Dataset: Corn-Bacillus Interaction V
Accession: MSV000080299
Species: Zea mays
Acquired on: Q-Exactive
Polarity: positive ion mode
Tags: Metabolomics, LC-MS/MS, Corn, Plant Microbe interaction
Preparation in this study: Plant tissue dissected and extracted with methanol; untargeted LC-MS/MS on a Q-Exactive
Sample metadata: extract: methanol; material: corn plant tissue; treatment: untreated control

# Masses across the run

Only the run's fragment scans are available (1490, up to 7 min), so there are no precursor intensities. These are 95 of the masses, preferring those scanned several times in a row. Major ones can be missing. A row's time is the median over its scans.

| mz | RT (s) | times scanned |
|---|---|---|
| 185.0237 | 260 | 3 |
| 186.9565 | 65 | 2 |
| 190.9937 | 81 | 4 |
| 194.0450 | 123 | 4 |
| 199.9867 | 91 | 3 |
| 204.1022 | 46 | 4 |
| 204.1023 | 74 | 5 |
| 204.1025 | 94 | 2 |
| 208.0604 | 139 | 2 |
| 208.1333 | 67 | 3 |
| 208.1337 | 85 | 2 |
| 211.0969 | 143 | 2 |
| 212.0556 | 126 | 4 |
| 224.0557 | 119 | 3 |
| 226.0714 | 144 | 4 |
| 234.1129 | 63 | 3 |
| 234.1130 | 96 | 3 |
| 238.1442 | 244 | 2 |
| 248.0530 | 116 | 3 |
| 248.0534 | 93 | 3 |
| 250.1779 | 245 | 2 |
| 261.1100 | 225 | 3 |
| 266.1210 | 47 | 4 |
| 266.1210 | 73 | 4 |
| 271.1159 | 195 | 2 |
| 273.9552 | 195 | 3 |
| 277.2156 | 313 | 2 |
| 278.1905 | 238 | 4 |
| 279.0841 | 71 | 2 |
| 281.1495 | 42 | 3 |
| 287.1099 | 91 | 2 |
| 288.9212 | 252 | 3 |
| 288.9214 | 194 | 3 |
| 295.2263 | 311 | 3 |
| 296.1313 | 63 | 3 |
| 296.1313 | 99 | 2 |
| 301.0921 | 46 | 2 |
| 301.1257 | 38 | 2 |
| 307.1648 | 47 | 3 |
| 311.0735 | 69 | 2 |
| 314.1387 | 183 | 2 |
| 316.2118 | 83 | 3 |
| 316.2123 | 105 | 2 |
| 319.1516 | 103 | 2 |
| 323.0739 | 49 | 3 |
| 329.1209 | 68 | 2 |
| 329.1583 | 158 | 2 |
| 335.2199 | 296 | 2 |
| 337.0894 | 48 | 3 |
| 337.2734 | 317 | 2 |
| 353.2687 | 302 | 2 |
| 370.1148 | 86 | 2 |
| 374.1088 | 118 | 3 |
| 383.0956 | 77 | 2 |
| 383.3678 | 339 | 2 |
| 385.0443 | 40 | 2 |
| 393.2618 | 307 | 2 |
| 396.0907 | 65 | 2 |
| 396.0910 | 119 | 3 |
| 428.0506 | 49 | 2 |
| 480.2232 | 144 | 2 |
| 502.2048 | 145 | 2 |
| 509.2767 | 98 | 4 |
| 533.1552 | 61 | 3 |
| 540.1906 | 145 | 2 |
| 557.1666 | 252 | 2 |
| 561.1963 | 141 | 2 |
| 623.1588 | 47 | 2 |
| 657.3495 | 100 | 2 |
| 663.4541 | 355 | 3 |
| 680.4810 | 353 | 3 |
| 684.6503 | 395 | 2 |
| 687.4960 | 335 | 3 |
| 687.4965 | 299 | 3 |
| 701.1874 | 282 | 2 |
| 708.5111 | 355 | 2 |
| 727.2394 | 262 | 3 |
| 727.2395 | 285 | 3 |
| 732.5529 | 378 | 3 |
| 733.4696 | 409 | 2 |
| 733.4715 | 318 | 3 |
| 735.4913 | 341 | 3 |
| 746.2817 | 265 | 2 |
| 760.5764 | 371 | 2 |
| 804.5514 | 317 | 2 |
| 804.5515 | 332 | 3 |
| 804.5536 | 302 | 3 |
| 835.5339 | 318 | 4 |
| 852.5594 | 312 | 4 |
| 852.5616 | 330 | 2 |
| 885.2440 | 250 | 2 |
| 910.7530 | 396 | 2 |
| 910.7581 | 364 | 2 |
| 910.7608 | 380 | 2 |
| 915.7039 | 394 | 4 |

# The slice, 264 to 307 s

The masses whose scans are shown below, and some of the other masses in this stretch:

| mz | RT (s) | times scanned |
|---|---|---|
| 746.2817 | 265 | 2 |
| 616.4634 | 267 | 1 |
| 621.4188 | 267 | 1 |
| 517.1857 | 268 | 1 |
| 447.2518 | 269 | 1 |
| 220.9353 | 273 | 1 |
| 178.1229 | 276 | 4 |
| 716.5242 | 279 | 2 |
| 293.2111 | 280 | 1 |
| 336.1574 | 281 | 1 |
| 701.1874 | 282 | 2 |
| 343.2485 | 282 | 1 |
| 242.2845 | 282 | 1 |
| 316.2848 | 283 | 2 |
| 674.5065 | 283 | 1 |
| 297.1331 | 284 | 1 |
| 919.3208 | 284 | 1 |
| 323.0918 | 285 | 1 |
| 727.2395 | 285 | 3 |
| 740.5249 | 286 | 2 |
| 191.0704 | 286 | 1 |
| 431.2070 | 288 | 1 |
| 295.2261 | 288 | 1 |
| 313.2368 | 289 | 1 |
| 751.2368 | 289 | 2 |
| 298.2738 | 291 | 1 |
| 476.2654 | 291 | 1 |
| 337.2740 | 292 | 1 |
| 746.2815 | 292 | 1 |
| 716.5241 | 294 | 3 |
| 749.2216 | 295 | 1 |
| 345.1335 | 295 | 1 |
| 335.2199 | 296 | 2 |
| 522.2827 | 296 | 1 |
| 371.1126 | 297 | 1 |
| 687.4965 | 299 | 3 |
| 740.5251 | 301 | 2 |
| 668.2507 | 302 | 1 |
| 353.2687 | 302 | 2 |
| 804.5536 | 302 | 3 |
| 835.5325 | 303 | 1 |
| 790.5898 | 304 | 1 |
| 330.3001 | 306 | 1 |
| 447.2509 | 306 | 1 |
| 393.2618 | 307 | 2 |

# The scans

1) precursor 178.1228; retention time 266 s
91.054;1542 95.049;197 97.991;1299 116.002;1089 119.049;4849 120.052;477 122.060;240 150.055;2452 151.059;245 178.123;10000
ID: The ion is C11H16NO+.
Peaks: 178.123 C11H16NO+ (precursor) | 122.060 C7H8NO+ | 119.049 C8H7O+ | 95.049 C6H7O+ | 91.054 C7H7+

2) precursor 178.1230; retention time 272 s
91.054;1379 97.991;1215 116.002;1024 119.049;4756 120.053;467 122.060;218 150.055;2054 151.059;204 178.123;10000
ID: The ion is C11H16NO+.
Peaks: 178.123 C11H16NO+ (precursor) | 122.060 C7H8NO+ | 119.049 C8H7O+ | 91.054 C7H7+

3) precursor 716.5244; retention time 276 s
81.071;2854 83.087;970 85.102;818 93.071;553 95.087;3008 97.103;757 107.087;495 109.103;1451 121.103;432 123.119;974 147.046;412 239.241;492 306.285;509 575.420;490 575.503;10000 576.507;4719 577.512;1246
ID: Fragments are those of a phosphatidylethanolamine. Mass fits PE 34:2, C39H74NO8P, as [M+H]+.
Peaks: 575.503 C37H67O4+

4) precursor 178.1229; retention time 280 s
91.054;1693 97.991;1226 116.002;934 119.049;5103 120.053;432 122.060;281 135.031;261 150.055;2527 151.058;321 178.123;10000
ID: The ion is C11H16NO+.
Peaks: 178.123 C11H16NO+ (precursor) | 122.060 C7H8NO+ | 119.049 C8H7O+ | 91.054 C7H7+

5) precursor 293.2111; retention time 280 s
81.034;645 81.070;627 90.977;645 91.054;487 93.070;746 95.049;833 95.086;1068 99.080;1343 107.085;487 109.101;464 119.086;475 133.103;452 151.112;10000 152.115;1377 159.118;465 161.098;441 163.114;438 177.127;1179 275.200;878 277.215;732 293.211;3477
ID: The ion is C18H29O3+.
Peaks: 293.211 C18H29O3+ (precursor) | 275.200 C18H27O2+ | 177.127 C12H17O+ | 159.118 C12H15+ | 151.112 C10H15O+ | 119.086 C9H11+ | 109.101 C8H13+ | 107.085 C8H11+ | 99.080 C6H11O+ | 95.086 C7H11+ | 95.049 C6H7O+ | 93.070 C7H9+ | 91.054 C7H7+ | 81.070 C6H9+ | 81.034 C5H5O+

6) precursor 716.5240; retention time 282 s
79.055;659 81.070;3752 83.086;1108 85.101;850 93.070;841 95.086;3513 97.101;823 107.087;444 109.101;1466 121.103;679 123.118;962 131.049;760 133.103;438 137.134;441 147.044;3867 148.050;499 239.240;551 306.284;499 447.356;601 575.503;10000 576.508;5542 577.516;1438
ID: phosphatidylethanolamine; PE 34:2; C39H74NO8P; [M+H]+.
Peaks: 575.503 C37H67O4+ | 147.044 C9H7O2+ | 131.049 C9H7O+ | 109.101 C8H13+ | 97.101 C7H13+ | 95.086 C7H11+ | 93.070 C7H9+ | 85.101 C6H13+ | 83.086 C6H11+ | 81.070 C6H9+ | 79.055 C6H7+

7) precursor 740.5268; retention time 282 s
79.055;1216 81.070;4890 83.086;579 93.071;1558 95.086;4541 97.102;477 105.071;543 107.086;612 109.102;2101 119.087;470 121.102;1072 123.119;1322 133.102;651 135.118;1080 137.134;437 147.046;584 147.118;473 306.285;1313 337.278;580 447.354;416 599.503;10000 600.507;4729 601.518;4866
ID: phosphatidylethanolamine; PE 36:4; C41H74NO8P; [M+H]+.
Peaks: 601.518 C39H69O4+ | 599.503 C39H67O4+ | 121.102 C9H13+ | 109.102 C8H13+ | 107.086 C8H11+ | 105.071 C8H9+ | 97.102 C7H13+ | 95.086 C7H11+ | 93.071 C7H9+ | 83.086 C6H11+ | 81.070 C6H9+ | 79.055 C6H7+

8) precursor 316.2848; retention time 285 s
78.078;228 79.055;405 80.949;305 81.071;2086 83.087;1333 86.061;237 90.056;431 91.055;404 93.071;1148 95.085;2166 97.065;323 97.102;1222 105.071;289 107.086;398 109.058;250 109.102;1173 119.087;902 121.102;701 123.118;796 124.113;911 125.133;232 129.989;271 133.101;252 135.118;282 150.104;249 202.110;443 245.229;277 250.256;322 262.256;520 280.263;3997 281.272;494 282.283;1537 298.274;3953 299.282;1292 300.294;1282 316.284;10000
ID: Likely formula C18H37NO3 ([M+H]+, ion C18H38NO3+).
Peaks: 316.284 C18H38NO3+ (precursor) | 298.274 C18H36NO2+ | 280.263 C18H34NO+ | 133.101 C10H13+ | 125.133 C9H17+ | 123.118 C9H15+ | 121.102 C9H13+ | 107.086 C8H11+ | 105.071 C8H9+ | 97.102 C7H13+ | 97.065 C6H9O+ | 95.085 C7H11+ | 93.071 C7H9+ | 91.055 C7H7+ | 90.056 C3H8NO2+ | 86.061 C4H8NO+ | 83.087 C6H11+ | 81.071 C6H9+ | 79.055 C6H7+

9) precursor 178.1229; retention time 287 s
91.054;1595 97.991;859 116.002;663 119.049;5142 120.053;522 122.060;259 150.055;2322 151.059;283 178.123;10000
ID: The ion is C11H16NO+.
Peaks: 178.123 C11H16NO+ (precursor) | 122.060 C7H8NO+ | 119.049 C8H7O+ | 91.054 C7H7+

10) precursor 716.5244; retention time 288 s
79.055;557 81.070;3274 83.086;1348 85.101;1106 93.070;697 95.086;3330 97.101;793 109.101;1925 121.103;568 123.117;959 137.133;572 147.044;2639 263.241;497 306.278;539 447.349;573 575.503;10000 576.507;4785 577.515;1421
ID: Fragments are those of a phosphatidylethanolamine. Mass fits PE 34:2, C39H74NO8P, as [M+H]+. Only the total of carbons and double bonds is known.
Peaks: 575.503 C37H67O4+ | 447.349 C28H47O4+ | 306.278 C20H36NO+ | 147.044 C9H7O2+ | 137.133 C10H17+ | 123.117 C9H15+ | 109.101 C8H13+ | 97.101 C7H13+ | 95.086 C7H11+ | 93.070 C7H9+ | 85.101 C6H13+ | 83.086 C6H11+ | 81.070 C6H9+ | 79.055 C6H7+

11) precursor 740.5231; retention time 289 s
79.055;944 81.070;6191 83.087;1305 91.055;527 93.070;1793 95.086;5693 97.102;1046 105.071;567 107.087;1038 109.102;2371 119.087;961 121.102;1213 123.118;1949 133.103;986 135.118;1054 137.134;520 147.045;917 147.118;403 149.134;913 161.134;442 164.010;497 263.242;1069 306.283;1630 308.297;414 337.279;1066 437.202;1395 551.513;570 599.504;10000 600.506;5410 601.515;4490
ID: Level 3: PE 36:4 | C41H74NO8P | [M+H]+.
Peaks: 599.504 C39H67O4+ | 308.297 C20H38NO+ | 164.010 C4H7NO4P+ | 105.071 C8H9+ | 97.102 C7H13+ | 95.086 C7H11+ | 93.070 C7H9+ | 91.055 C7H7+ | 83.087 C6H11+ | 81.070 C6H9+ | 79.055 C6H7+

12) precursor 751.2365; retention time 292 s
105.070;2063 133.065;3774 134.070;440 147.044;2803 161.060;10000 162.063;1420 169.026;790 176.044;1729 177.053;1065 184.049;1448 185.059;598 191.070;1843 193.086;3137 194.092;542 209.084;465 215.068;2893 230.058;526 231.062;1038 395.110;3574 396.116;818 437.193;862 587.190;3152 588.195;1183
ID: Likely formula C40H40O13 ([M+Na]+, ion C40H40NaO13+).
Peaks: 437.193 C24H30NaO6+ | 395.110 C20H20NaO7+ | 231.062 C11H12NaO4+ | 215.068 C11H12NaO3+ | 193.086 C11H13O3+ | 191.070 C11H11O3+ | 185.059 C12H9O2+ | 184.049 C10H9NaO2+• | 176.044 C8H9NaO3+• | 169.026 C9H6NaO2+ | 161.060 C10H9O2+ | 147.044 C9H7O2+ | 133.065 C9H9O+ | 105.070 C8H9+

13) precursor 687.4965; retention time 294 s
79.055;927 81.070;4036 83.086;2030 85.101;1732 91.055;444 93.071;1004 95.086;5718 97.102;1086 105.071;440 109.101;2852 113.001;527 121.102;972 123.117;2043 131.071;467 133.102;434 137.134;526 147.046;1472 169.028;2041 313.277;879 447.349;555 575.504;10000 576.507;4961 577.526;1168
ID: Likely formula C38H71O8P ([M+H]+, ion C38H72O8P+). Likely class: Glycerophospholipids.
Peaks: 575.504 C37H67O4+ | 447.349 C28H47O4+ | 133.102 C10H13+ | 131.071 C6H11O3+ | 123.117 C9H15+ | 113.001 CH6O4P+ | 109.101 C8H13+ | 97.102 C7H13+ | 95.086 C7H11+ | 93.071 C7H9+ | 91.055 C7H7+ | 85.101 C6H13+ | 83.086 C6H11+ | 81.070 C6H9+ | 79.055 C6H7+

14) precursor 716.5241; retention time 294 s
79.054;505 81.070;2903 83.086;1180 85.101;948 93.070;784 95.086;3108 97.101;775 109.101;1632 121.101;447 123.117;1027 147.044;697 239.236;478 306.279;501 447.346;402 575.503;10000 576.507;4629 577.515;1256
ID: Fragments are those of a phosphatidylethanolamine. Mass fits PE 34:2, C39H74NO8P, as [M+H]+. Only the total of carbons and double bonds is known.
Peaks: 575.503 C37H67O4+ | 447.346 C28H47O4+ | 306.279 C20H36NO+ | 239.236 C16H31O+ | 147.044 C9H7O2+ | 123.117 C9H15+ | 121.101 C9H13+ | 109.101 C8H13+ | 97.101 C7H13+ | 95.086 C7H11+ | 93.070 C7H9+ | 85.101 C6H13+ | 83.086 C6H11+ | 81.070 C6H9+ | 79.054 C6H7+

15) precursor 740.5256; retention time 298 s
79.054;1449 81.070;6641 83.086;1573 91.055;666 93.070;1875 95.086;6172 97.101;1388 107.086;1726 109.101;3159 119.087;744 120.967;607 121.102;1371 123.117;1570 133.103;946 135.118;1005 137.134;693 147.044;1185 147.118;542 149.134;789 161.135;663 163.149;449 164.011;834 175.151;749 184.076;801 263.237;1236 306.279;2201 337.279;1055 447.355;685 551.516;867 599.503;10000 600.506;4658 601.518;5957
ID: The ion is C41H75NO8P+. Likely class: Glycerophospholipids.
Peaks: 601.518 C39H69O4+ | 599.503 C39H67O4+ | 551.516 C39H67O+ | 306.279 C20H36NO+ | 263.237 C18H31O+ | 184.076 C12H10NO+ | 164.011 C4H7NO4P+ | 163.149 C12H19+ | 147.044 C9H7O2+ | 123.117 C9H15+ | 109.101 C8H13+ | 107.086 C8H11+ | 97.101 C7H13+ | 95.086 C7H11+ | 93.070 C7H9+ | 91.055 C7H7+ | 83.086 C6H11+ | 81.070 C6H9+ | 79.054 C6H7+

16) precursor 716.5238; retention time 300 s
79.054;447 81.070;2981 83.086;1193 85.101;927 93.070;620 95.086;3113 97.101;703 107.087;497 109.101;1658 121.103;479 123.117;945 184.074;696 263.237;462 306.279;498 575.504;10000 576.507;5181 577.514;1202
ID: The ion is C39H75NO8P+. Likely class: Glycerophospholipids.
Peaks: 575.504 C37H67O4+ | 306.279 C20H36NO+ | 263.237 C18H31O+ | 184.074 C5H15NO4P+ | 123.117 C9H15+ | 109.101 C8H13+ | 97.101 C7H13+ | 95.086 C7H11+ | 93.070 C7H9+ | 85.101 C6H13+ | 83.086 C6H11+ | 81.070 C6H9+ | 79.054 C6H7+

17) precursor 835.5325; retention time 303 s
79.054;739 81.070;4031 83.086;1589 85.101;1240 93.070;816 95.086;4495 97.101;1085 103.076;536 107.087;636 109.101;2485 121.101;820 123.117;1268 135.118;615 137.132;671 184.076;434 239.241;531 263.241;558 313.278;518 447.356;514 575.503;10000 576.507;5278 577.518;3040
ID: Likely formula C43H79O13P ([M+H]+, ion C43H80O13P+). Likely class: Glycerophospholipids.
Peaks: 577.518 C37H69O4+ | 575.503 C37H67O4+ | 137.132 C10H17+ | 123.117 C9H15+ | 121.101 C9H13+ | 109.101 C8H13+ | 97.101 C7H13+ | 95.086 C7H11+ | 93.070 C7H9+ | 85.101 C6H13+ | 83.086 C6H11+ | 81.070 C6H9+ | 79.054 C6H7+

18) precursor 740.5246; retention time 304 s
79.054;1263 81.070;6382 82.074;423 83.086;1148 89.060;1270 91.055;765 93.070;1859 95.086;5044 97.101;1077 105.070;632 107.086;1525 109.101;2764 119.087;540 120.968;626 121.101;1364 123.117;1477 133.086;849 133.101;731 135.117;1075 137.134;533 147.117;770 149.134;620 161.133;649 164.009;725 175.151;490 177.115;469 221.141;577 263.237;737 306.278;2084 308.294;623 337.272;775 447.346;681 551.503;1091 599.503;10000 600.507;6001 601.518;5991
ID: Level 3: PE 36:4 | C41H74NO8P | [M+H]+.
Peaks: 601.518 C39H69O4+ | 599.503 C39H67O4+ | 551.503 C35H67O4+ | 447.346 C28H47O4+ | 337.272 C21H37O3+ | 308.294 C20H38NO+ | 306.278 C20H36NO+ | 263.237 C18H31O+ | 161.133 C12H17+ | 147.117 C11H15+ | 135.117 C10H15+ | 133.101 C10H13+ | 123.117 C9H15+ | 121.101 C9H13+ | 120.968 C2H2O4P+ | 109.101 C8H13+ | 107.086 C8H11+ | 105.070 C8H9+ | 97.101 C7H13+ | 95.086 C7H11+ | 93.070 C7H9+ | 91.055 C7H7+ | 83.086 C6H11+ | 81.070 C6H9+ | 79.054 C6H7+

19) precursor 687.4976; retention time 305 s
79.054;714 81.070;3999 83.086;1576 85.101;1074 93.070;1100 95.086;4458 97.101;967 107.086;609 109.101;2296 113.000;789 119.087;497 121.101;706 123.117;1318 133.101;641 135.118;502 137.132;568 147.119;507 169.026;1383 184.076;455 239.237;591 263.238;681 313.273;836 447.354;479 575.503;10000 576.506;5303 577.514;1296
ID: Likely formula C38H71O8P ([M+H]+, ion C38H72O8P+). Likely class: Glycerophospholipids.
Peaks: 575.503 C37H67O4+ | 313.273 C19H37O3+ | 263.238 C18H31O+ | 239.237 C16H31O+ | 169.026 C4H10O5P+ | 137.132 C10H17+ | 133.101 C10H13+ | 123.117 C9H15+ | 121.101 C9H13+ | 113.000 CH6O4P+ | 109.101 C8H13+ | 107.086 C8H11+ | 97.101 C7H13+ | 95.086 C7H11+ | 93.070 C7H9+ | 85.101 C6H13+ | 83.086 C6H11+ | 81.070 C6H9+ | 79.054 C6H7+

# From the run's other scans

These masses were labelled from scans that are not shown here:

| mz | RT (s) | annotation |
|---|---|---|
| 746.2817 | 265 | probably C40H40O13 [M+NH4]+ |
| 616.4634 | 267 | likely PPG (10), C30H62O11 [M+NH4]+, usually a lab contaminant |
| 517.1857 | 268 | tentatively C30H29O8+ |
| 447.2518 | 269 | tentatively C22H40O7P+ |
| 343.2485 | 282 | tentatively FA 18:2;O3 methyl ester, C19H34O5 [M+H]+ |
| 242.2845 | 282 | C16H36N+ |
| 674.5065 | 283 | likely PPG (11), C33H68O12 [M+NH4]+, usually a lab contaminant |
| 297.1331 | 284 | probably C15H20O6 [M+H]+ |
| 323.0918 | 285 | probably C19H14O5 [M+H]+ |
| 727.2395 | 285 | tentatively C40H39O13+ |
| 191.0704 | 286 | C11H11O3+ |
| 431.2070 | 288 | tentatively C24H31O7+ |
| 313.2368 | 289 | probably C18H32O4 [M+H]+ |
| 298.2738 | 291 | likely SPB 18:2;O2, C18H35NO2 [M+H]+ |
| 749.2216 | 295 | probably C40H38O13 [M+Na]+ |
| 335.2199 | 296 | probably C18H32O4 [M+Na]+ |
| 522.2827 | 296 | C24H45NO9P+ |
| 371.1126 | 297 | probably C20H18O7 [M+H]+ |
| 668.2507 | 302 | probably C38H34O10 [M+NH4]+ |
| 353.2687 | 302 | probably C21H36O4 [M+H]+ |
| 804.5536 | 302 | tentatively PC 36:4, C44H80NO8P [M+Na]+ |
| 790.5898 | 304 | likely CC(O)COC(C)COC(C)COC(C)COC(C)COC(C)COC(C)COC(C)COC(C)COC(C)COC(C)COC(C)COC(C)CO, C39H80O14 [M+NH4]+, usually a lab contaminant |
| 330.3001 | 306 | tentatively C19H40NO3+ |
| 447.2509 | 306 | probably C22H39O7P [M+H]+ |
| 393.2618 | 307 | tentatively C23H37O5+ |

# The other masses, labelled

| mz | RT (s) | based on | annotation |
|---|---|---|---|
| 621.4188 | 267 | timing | probably [M+Na]+ of the molecule that gives 616.4634 (likely PPG (10)), usually a lab contaminant |
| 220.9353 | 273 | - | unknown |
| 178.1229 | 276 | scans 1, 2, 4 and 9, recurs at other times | C11H16NO+ (perhaps background, or a peak's tail) |
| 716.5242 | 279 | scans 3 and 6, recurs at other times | PE 34:2, C39H74NO8P [M+H]+ (perhaps background, or a peak's tail) |
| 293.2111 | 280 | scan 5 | C18H29O3+ |
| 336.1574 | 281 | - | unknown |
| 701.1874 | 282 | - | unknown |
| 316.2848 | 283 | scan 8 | probably C18H37NO3 [M+H]+ |
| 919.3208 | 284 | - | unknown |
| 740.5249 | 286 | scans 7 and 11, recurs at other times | PE 36:4, C41H74NO8P [M+H]+ (perhaps background, or a peak's tail) |
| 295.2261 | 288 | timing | probably [M+H-H2O]+ of the molecule that gives 313.2368 (C18H32O4) |
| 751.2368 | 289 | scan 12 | probably C40H40O13 [M+Na]+ |
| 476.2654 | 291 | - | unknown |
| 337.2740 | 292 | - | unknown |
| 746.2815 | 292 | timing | probably [M+NH4]+ of the molecule that gives 751.2368 (C40H40O13) |
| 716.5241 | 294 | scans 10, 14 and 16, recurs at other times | PE 34:2, C39H74NO8P [M+H]+ (perhaps background, or a peak's tail) |
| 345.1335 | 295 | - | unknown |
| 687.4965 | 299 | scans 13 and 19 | probably C38H71O8P [M+H]+ |
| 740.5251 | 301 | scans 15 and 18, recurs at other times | PE 36:4, C41H74NO8P [M+H]+ (perhaps background, or a peak's tail) |
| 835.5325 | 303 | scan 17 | probably C43H79O13P [M+H]+ |

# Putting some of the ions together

- At 267 s, 2 masses probably come from one molecule, likely PPG (10) (C30H62O11), usually a lab contaminant: 616.4634 [M+NH4]+ and 621.4188 [M+Na]+.
- At 289 s, 2 masses probably come from one molecule, C18H32O4: 313.2368 [M+H]+ and 295.2261 [M+H-H2O]+.
- At 289 s, 2 masses probably come from one molecule, C40H40O13: 751.2368 [M+Na]+ and 746.2815 [M+NH4]+.